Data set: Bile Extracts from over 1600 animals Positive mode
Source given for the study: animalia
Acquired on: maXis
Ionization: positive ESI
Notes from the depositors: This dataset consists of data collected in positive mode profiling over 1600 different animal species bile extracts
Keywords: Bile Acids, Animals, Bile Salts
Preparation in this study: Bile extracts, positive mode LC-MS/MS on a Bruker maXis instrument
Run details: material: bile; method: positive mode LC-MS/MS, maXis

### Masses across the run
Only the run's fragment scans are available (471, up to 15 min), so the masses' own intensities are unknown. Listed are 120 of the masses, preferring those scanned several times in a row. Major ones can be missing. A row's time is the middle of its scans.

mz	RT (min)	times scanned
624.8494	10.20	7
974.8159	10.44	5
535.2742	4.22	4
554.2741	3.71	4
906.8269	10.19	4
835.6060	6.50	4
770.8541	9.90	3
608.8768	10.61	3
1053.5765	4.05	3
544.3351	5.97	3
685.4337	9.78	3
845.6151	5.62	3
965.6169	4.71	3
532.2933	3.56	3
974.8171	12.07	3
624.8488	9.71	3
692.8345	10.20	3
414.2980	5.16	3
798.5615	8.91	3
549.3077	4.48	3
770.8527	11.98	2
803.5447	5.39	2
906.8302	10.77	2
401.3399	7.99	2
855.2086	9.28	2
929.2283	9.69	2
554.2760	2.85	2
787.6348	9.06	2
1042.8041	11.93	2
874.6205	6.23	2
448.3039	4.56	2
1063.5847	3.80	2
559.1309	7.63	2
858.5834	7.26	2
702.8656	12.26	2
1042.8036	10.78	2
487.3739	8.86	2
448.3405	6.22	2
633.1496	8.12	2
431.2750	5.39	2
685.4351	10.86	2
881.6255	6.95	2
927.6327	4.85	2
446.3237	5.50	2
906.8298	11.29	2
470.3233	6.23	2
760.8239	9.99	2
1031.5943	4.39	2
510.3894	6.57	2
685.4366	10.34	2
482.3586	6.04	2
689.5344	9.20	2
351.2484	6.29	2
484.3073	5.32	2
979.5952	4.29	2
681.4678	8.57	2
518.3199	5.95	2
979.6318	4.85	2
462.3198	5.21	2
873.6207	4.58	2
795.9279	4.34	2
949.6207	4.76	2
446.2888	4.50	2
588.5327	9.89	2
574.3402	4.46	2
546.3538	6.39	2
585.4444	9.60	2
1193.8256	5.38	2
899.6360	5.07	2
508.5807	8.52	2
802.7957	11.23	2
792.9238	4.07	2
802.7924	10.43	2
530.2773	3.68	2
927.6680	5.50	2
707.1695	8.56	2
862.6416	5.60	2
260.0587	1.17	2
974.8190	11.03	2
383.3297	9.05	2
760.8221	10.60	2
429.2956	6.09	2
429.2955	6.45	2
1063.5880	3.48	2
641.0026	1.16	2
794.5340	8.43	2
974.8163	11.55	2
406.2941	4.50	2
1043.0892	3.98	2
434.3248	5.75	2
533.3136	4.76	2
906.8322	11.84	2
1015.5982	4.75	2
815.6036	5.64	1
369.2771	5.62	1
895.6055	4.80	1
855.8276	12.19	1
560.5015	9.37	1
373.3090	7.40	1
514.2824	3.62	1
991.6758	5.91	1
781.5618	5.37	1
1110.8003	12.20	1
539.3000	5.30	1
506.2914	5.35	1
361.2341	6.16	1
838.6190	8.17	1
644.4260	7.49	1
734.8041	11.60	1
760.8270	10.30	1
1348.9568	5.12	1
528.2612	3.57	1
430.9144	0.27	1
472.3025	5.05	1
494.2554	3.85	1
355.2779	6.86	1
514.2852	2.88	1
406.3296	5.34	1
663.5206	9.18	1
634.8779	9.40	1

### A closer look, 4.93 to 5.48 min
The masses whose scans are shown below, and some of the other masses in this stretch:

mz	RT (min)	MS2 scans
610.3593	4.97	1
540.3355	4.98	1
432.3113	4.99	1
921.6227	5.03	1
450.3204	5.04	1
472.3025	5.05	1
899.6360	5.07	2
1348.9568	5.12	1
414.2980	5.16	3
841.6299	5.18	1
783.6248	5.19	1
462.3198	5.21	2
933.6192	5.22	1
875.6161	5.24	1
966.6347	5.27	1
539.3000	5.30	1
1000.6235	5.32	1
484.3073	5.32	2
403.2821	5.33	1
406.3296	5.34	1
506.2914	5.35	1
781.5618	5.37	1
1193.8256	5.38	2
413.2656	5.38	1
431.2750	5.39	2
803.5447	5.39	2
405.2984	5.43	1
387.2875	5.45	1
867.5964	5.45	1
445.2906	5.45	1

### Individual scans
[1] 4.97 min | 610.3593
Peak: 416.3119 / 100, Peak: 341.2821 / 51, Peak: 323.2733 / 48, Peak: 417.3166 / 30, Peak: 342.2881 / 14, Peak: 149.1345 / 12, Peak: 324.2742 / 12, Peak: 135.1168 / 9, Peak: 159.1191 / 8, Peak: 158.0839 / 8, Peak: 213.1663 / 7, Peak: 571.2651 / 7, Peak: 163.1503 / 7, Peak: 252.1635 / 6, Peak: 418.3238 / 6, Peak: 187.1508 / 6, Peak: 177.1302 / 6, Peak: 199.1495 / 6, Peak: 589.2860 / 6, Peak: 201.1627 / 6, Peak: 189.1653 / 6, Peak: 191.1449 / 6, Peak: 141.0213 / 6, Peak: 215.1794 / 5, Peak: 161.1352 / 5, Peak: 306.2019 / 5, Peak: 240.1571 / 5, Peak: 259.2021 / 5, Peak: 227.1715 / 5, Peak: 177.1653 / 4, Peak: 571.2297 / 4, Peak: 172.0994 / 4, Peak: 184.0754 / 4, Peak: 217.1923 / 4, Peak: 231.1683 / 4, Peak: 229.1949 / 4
Ion formula C32H52NO10+; adduct and structure open. Class: Steroids and steroid derivatives.
Peak formulas, by exact mass: 341.2821: C24H37O+; 323.2733: C24H35+; 215.1794: C16H23+; 213.1663: C16H21+; 201.1627: C15H21+; 199.1495: C15H19+; 191.1449: C13H19O+; 189.1653: C14H21+; 149.1345: C11H17+; 135.1168: C10H15+

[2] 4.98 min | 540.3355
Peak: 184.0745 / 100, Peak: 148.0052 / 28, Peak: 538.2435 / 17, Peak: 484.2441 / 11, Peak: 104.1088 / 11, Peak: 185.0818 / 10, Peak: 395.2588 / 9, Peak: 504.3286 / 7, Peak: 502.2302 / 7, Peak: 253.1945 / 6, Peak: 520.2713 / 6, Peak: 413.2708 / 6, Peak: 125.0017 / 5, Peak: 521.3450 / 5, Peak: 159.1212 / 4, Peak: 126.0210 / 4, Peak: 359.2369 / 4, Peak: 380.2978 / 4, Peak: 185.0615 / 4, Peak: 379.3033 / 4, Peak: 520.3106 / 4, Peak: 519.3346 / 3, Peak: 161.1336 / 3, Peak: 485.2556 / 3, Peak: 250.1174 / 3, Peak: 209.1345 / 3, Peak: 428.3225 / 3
Small ions: 104.1088 C5H14NO+. Tentative formulas, best first: C29H50NO6S+, score 0.13. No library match.

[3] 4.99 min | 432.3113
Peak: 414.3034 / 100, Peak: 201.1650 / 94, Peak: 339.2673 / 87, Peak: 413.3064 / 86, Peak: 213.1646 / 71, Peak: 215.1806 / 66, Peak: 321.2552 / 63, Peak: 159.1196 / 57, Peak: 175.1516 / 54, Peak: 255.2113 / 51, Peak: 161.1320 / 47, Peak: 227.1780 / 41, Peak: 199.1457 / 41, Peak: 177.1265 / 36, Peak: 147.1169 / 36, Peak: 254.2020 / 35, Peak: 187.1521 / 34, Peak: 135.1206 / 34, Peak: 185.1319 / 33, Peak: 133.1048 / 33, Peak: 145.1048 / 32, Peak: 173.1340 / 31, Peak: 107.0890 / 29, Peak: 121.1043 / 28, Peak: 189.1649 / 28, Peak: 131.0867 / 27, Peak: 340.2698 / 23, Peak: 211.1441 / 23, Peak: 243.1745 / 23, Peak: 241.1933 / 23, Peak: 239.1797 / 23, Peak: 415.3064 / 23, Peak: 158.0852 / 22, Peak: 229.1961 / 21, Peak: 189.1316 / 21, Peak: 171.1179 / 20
Ion formula C26H42NO4+; adduct and structure open. May be an in-source fragment.
Peak formulas, by exact mass: 414.3034: C26H40NO3+ (loss of H2O); 339.2673: C24H35O+ (loss of C2H7NO3); 255.2113: C19H27+; 243.1745: C17H23O+; 239.1797: C18H23+; 229.1961: C17H25+; 227.1780: C17H23+; 215.1806: C16H23+; 213.1646: C16H21+; 201.1650: C15H21+; 189.1649: C14H21+; 185.1319: C14H17+; 177.1265: C12H17O+; 173.1340: C13H17+; 171.1179: C13H15+; 161.1320: C12H17+; 147.1169: C11H15+; 131.0867: C10H11+

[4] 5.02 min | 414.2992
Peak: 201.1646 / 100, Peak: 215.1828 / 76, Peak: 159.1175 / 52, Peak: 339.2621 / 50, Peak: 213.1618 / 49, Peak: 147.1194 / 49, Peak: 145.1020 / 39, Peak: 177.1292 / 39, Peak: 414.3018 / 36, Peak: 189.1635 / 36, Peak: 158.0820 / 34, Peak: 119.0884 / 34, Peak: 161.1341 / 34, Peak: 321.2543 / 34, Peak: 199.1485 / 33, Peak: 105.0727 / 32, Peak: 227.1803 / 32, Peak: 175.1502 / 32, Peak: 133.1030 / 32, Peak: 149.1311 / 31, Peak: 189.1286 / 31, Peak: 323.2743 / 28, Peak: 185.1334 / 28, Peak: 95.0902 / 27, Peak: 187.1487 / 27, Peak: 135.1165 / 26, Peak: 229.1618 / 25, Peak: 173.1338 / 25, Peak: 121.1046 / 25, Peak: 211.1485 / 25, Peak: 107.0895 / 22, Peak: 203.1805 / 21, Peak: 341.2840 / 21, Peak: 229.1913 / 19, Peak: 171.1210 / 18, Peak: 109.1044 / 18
Ion formula C26H40NO3+; adduct and structure open. Class: Steroids and steroid derivatives. May be an in-source fragment.
Peak formulas, by exact mass: 414.3018: C26H40NO3+ (precursor); 341.2840: C24H37O+ (loss of C2H3NO2); 323.2743: C24H35+ (loss of C2H5NO3); 227.1803: C17H23+; 211.1485: C16H19+; 203.1805: C15H23+; 201.1646: C15H21+; 199.1485: C15H19+; 189.1635: C14H21+; 189.1286: C13H17O+; 187.1487: C14H19+; 185.1334: C14H17+; 177.1292: C12H17O+; 175.1502: C13H19+; 173.1338: C13H17+; 161.1341: C12H17+; 159.1175: C12H15+; 158.0820: C7H12NO3+; 145.1020: C11H13+; 135.1165: C10H15+; 133.1030: C10H13+

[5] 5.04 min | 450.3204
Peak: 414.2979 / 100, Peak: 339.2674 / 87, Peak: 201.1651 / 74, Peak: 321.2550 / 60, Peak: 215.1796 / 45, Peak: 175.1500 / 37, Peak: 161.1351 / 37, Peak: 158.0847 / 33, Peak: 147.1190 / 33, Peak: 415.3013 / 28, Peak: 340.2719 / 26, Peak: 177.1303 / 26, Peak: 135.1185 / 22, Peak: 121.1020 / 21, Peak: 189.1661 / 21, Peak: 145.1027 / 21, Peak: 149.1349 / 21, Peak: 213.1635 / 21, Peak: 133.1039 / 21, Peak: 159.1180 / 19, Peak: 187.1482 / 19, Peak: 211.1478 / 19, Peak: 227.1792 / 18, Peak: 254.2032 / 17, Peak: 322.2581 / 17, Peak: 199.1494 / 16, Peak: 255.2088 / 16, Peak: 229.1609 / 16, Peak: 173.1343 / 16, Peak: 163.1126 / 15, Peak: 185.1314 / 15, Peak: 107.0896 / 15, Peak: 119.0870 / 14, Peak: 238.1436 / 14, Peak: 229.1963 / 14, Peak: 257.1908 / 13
Ion formula C26H44NO5+; adduct and structure open. Class: Steroids and steroid derivatives. May be an in-source fragment.
Peak formulas, by exact mass: 414.2979: C26H40NO3+ (loss of 2 H2O); 339.2674: C24H35O+; 257.1908: C18H25O+; 238.1436: C13H20NO3+; 229.1963: C17H25+; 229.1609: C16H21O+; 227.1792: C17H23+; 215.1796: C16H23+; 213.1635: C16H21+; 211.1478: C16H19+; 201.1651: C15H21+; 199.1494: C15H19+; 189.1661: C14H21+; 187.1482: C14H19+; 185.1314: C14H17+; 175.1500: C13H19+; 173.1343: C13H17+; 163.1126: C11H15O+; 159.1180: C12H15+; 145.1027: C11H13+; 135.1185: C10H15+; 121.1020: C9H13+; 119.0870: C9H11+

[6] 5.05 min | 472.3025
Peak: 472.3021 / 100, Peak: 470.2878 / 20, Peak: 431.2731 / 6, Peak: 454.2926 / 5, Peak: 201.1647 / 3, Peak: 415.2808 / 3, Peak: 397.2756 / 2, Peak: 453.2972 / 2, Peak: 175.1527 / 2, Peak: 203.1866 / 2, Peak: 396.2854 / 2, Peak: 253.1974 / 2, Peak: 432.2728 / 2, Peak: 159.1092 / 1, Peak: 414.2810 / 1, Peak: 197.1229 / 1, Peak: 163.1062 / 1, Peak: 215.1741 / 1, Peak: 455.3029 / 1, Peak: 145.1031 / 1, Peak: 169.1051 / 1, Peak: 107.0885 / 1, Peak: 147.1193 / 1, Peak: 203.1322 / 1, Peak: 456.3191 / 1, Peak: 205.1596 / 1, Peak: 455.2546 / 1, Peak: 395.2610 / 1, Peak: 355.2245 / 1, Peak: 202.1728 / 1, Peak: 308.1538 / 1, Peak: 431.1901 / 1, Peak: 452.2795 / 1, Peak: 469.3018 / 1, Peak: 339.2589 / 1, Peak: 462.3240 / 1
Ion formula C26H43NNaO5+; adduct and structure open.

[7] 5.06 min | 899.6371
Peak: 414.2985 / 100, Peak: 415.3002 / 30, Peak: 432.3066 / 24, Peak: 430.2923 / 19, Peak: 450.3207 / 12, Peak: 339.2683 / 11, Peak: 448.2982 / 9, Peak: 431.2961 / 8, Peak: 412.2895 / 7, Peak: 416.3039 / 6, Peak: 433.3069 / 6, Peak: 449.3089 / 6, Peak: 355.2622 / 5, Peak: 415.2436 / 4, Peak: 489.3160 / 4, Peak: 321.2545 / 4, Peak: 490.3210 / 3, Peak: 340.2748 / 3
Ion formula C52H87N2O10+; adduct and structure open. Class: Steroids and steroid derivatives.
Peak formulas, by exact mass: 433.3069: C25H41N2O4+

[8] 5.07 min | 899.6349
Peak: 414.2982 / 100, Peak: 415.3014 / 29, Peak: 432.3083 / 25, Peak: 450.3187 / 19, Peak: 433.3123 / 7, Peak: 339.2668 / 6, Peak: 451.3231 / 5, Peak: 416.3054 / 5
Ion formula C52H87N2O10+; adduct and structure open. A better scan would help confirm this.

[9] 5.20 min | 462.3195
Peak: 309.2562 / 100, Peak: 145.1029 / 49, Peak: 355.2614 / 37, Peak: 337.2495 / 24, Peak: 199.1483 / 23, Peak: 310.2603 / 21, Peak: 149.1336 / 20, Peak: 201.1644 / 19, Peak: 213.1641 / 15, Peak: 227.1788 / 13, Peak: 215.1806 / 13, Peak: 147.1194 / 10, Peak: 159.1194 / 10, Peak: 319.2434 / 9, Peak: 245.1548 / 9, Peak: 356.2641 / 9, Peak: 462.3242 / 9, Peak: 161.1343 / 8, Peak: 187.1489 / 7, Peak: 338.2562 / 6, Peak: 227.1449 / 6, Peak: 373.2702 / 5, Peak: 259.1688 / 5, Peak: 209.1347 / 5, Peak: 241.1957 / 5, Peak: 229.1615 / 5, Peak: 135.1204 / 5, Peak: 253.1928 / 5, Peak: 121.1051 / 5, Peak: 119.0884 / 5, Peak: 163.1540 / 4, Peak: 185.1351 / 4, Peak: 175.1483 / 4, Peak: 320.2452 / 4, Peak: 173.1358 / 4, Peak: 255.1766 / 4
Ion formula C27H44NO5+; adduct and structure open.
Peak formulas, by exact mass: 462.3242: C27H44NO5+ (precursor); 355.2614: C24H35O2+; 319.2434: C24H31+; 309.2562: C23H33+; 259.1688: C17H23O2+; 255.1766: C18H23O+; 245.1548: C16H21O2+; 241.1957: C18H25+; 229.1615: C16H21O+; 227.1788: C17H23+; 227.1449: C16H19O+; 215.1806: C16H23+; 213.1641: C16H21+; 209.1347: C16H17+; 201.1644: C15H21+; 199.1483: C15H19+; 187.1489: C14H19+; 175.1483: C13H19+; 161.1343: C12H17+; 149.1336: C11H17+; 145.1029: C11H13+

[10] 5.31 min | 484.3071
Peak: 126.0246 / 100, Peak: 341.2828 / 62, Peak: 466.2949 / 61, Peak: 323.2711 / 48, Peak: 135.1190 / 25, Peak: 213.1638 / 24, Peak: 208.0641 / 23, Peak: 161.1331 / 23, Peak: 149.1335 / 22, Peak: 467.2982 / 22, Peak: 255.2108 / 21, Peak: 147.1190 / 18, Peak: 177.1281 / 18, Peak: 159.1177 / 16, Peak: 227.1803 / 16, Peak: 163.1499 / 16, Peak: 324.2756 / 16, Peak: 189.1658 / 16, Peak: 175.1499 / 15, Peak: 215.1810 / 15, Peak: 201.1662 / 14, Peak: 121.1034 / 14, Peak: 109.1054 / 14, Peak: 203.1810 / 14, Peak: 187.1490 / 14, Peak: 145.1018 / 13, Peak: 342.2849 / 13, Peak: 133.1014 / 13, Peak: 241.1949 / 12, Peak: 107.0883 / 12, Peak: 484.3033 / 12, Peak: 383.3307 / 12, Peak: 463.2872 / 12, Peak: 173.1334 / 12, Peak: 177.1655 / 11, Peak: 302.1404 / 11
Taurolithocholic acid, C26H45NO5S, [M+H]+, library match (level 2). SMILES C12CCC3C(CCC4(C)C(C(C)CCC(=O)NCCS(=O)(=O)O)CCC34)C1(C)CCC(O)C2 Could also be CC(CCC(=O)NCCS(=O)(=O)O)C1CCC2C3CCC4CCCCC4(C)C3CC(O)C12C. Compound class: Lipids and lipid-like molecules / Steroids and steroid derivatives.
Peak formulas, by exact mass: 341.2828: C24H37O+; 302.1404: C14H24NO4S+; 241.1949: C18H25+; 227.1803: C17H23+; 215.1810: C16H23+; 213.1638: C16H21+; 208.0641: C7H14NO4S+; 203.1810: C15H23+; 189.1658: C14H21+; 187.1490: C14H19+; 177.1655: C13H21+; 177.1281: C12H17O+; 175.1499: C13H19+; 173.1334: C13H17+; 163.1499: C12H19+; 161.1331: C12H17+; 159.1177: C12H15+; 149.1335: C11H17+; 133.1014: C10H13+

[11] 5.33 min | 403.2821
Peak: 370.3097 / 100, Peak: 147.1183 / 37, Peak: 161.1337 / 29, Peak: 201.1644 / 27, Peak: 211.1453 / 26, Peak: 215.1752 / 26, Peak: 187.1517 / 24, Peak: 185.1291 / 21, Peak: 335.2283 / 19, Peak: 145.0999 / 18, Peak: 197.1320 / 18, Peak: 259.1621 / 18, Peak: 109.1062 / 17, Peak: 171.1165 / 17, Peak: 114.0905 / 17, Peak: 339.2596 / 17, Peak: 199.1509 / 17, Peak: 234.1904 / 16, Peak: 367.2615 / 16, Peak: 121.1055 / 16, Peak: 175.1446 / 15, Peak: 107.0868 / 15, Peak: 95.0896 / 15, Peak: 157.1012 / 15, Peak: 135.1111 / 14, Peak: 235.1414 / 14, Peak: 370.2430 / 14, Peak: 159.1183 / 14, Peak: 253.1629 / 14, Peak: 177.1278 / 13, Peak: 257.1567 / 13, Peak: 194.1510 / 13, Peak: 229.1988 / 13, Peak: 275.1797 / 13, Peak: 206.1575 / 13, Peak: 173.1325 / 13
Best ion formula, uncertain: C25H39O4+. Some main peaks are unassigned, so the spectrum may be mixed.

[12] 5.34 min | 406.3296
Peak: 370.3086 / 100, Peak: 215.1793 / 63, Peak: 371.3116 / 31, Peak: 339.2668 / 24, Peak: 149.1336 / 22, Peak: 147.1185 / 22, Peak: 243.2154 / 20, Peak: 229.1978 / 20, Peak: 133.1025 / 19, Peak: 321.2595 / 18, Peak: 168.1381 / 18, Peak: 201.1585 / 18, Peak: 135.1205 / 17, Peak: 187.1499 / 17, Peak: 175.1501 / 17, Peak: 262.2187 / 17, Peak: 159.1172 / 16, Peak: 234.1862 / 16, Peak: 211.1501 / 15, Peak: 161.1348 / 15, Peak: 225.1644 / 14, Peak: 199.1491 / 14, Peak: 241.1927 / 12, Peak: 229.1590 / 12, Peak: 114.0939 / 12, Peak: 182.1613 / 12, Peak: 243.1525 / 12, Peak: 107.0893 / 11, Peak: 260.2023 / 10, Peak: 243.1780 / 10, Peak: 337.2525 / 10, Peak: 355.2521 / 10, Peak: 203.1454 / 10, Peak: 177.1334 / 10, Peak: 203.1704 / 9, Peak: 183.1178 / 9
Best ion formula, uncertain: C25H44NO3+. Class: Steroids and steroid derivatives.
Peak formulas, by exact mass: 370.3086: C25H40NO+ (loss of 2 H2O); 339.2668: C24H35O+; 321.2595: C24H33+; 262.2187: C17H28NO+; 260.2023: C17H26NO+; 234.1862: C15H24NO+; 229.1978: C17H25+; 215.1793: C16H23+; 211.1501: C16H19+; 203.1454: C14H19O+; 199.1491: C15H19+; 187.1499: C14H19+; 183.1178: C14H15+; 175.1501: C13H19+; 168.1381: C10H18NO+; 159.1172: C12H15+; 149.1336: C11H17+; 147.1185: C11H15+; 133.1025: C10H13+

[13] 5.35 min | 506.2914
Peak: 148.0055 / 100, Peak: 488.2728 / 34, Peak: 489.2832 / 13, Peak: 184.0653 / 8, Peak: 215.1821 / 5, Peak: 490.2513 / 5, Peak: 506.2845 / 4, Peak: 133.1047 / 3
Appears at about the same time as scan 10, and the two masses fit one molecule, C26H45NO5S, as [M+H]+ there and [M+Na]+ here. So this ion is probably C26H45NNaO5S+.
Structure candidates for C26H45NO5S [M+Na]+, most likely first: Taurolithocholic acid, CC(CCC(=O)NCCS(=O)(=O)O)C1CCC2C3CCC4CC(O)CCC4(C)C3CCC12C (22%); CC(CCC(=O)NCCS(=O)(=O)O)C1CCC2C3CCC4CCCCC4(C)C3CC(O)C12C (in silico) (9%); CC(CCC(=O)NCCS(=O)(=O)O)C1CCC2C3C(O)CC4CCCCC4(C)C3CCC12C (9%); something else (60%)
Peak formulas, by exact mass: 184.0653: C5H14NO4S+

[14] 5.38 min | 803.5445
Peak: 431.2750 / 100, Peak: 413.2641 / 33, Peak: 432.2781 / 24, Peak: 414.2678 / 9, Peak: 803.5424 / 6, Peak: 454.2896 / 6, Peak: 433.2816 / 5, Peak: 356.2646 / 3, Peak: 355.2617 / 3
Best ion formula, uncertain: C48H76NaO8+. Class: Steroids and steroid derivatives.
Peak formulas, by exact mass: 803.5424: C48H76NaO8+ (precursor); 413.2641: C24H38NaO4+

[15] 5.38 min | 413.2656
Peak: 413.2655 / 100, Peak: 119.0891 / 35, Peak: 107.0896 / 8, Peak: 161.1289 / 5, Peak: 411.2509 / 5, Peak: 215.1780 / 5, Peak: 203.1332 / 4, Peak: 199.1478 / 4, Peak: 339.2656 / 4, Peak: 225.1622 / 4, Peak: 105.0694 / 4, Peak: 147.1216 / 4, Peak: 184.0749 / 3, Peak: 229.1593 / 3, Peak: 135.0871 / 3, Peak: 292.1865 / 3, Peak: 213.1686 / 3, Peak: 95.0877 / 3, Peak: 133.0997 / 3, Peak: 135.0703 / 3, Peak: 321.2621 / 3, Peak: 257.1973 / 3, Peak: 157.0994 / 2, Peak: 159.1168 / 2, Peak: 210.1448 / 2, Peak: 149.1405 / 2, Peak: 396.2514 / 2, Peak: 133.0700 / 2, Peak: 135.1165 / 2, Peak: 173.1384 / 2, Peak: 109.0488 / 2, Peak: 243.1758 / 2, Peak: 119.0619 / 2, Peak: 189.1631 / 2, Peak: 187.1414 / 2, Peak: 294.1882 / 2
Best ion formula, uncertain: C24H38NaO4+.

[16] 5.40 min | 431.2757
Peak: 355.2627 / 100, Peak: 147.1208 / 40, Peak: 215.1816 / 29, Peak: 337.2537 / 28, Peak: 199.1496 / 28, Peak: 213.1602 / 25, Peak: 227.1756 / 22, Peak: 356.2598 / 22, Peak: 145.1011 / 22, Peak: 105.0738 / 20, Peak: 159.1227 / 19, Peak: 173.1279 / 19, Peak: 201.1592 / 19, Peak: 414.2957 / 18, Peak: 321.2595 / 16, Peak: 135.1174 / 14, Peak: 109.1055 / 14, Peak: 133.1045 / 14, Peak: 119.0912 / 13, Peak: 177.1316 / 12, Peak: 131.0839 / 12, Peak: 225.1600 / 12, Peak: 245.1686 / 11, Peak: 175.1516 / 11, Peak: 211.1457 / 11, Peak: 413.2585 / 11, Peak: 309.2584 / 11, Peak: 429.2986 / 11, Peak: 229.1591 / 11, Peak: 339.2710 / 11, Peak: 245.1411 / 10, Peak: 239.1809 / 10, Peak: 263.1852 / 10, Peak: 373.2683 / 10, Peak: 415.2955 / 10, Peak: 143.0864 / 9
Ion formula C24H40NaO5+; adduct and structure open.
Peak formulas, by exact mass: 339.2710: C24H35O+; 263.1852: C13H27O5+; 245.1411: C12H21O5+; 215.1816: C16H23+; 199.1496: C15H19+; 145.1011: C11H13+; 143.0864: C11H11+; 135.1174: C10H15+

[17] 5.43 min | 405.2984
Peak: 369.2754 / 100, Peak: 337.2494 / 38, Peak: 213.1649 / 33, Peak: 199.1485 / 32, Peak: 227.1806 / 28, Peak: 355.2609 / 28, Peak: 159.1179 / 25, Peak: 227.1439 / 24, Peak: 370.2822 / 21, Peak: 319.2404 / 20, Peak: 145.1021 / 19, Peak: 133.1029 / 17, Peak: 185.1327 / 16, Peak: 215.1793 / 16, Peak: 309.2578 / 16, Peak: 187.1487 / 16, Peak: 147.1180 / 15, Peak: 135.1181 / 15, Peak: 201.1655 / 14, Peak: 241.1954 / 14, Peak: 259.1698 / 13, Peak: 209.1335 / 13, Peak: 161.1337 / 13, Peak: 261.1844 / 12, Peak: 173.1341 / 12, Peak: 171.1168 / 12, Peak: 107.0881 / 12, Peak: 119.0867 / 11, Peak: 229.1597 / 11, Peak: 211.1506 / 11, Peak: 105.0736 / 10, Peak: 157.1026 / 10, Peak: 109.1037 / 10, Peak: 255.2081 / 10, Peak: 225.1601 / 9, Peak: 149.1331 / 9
Ion formula C25H41O4+; adduct and structure open. Class: Steroids and steroid derivatives.
Peak formulas, by exact mass: 355.2609: C24H35O2+; 319.2404: C24H31+; 309.2578: C23H33+; 261.1844: C17H25O2+; 259.1698: C17H23O2+; 241.1954: C18H25+; 229.1597: C16H21O+; 227.1806: C17H23+; 215.1793: C16H23+; 213.1649: C16H21+; 211.1506: C16H19+; 209.1335: C16H17+; 201.1655: C15H21+; 199.1485: C15H19+; 187.1487: C14H19+; 185.1327: C14H17+; 173.1341: C13H17+; 171.1168: C13H15+; 161.1337: C12H17+; 159.1179: C12H15+; 157.1026: C12H13+; 149.1331: C11H17+; 147.1180: C11H15+; 145.1021: C11H13+; 135.1181: C10H15+; 133.1029: C10H13+; 119.0867: C9H11+

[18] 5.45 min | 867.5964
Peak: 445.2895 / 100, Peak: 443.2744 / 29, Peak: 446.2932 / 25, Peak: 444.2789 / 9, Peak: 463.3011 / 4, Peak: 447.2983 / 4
Ion formula C50H84NaO10+; adduct and structure open. Class: Steroids and steroid derivatives.

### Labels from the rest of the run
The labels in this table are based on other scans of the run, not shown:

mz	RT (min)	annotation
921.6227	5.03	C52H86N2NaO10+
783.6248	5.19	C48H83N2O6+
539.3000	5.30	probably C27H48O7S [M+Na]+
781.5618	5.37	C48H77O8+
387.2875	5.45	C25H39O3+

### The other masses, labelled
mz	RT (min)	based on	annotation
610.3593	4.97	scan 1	C32H52NO10+
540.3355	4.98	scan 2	not assigned
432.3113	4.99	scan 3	C26H42NO4+
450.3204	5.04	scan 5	C26H44NO5+
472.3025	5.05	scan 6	probably C26H43NNaO5+
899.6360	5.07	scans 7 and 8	C52H87N2O10+
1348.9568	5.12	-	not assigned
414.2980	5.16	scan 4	C26H40NO3+
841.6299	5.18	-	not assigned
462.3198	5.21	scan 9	C27H44NO5+
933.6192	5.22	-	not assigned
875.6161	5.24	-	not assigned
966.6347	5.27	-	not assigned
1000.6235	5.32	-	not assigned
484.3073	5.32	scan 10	putatively Taurolithocholic acid or an isomer, C26H45NO5S [M+H]+
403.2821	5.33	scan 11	tentatively C25H39O4+ (the spectrum may be mixed)
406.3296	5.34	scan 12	tentatively C25H44NO3+
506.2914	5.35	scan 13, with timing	probably [M+Na]+ of the molecule that gives 484.3073 (putatively Taurolithocholic acid or an isomer)
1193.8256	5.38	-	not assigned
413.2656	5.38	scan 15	tentatively C24H38NaO4+
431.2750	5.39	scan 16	C24H40NaO5+
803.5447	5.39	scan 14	tentatively C48H76NaO8+
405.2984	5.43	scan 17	C25H41O4+
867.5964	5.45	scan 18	C50H84NaO10+
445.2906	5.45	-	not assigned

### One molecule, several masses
- At 5.32 min, 2 masses probably come from one molecule, putatively Taurolithocholic acid or an isomer (C26H45NO5S): 484.3073 [M+H]+ and 506.2914 [M+Na]+.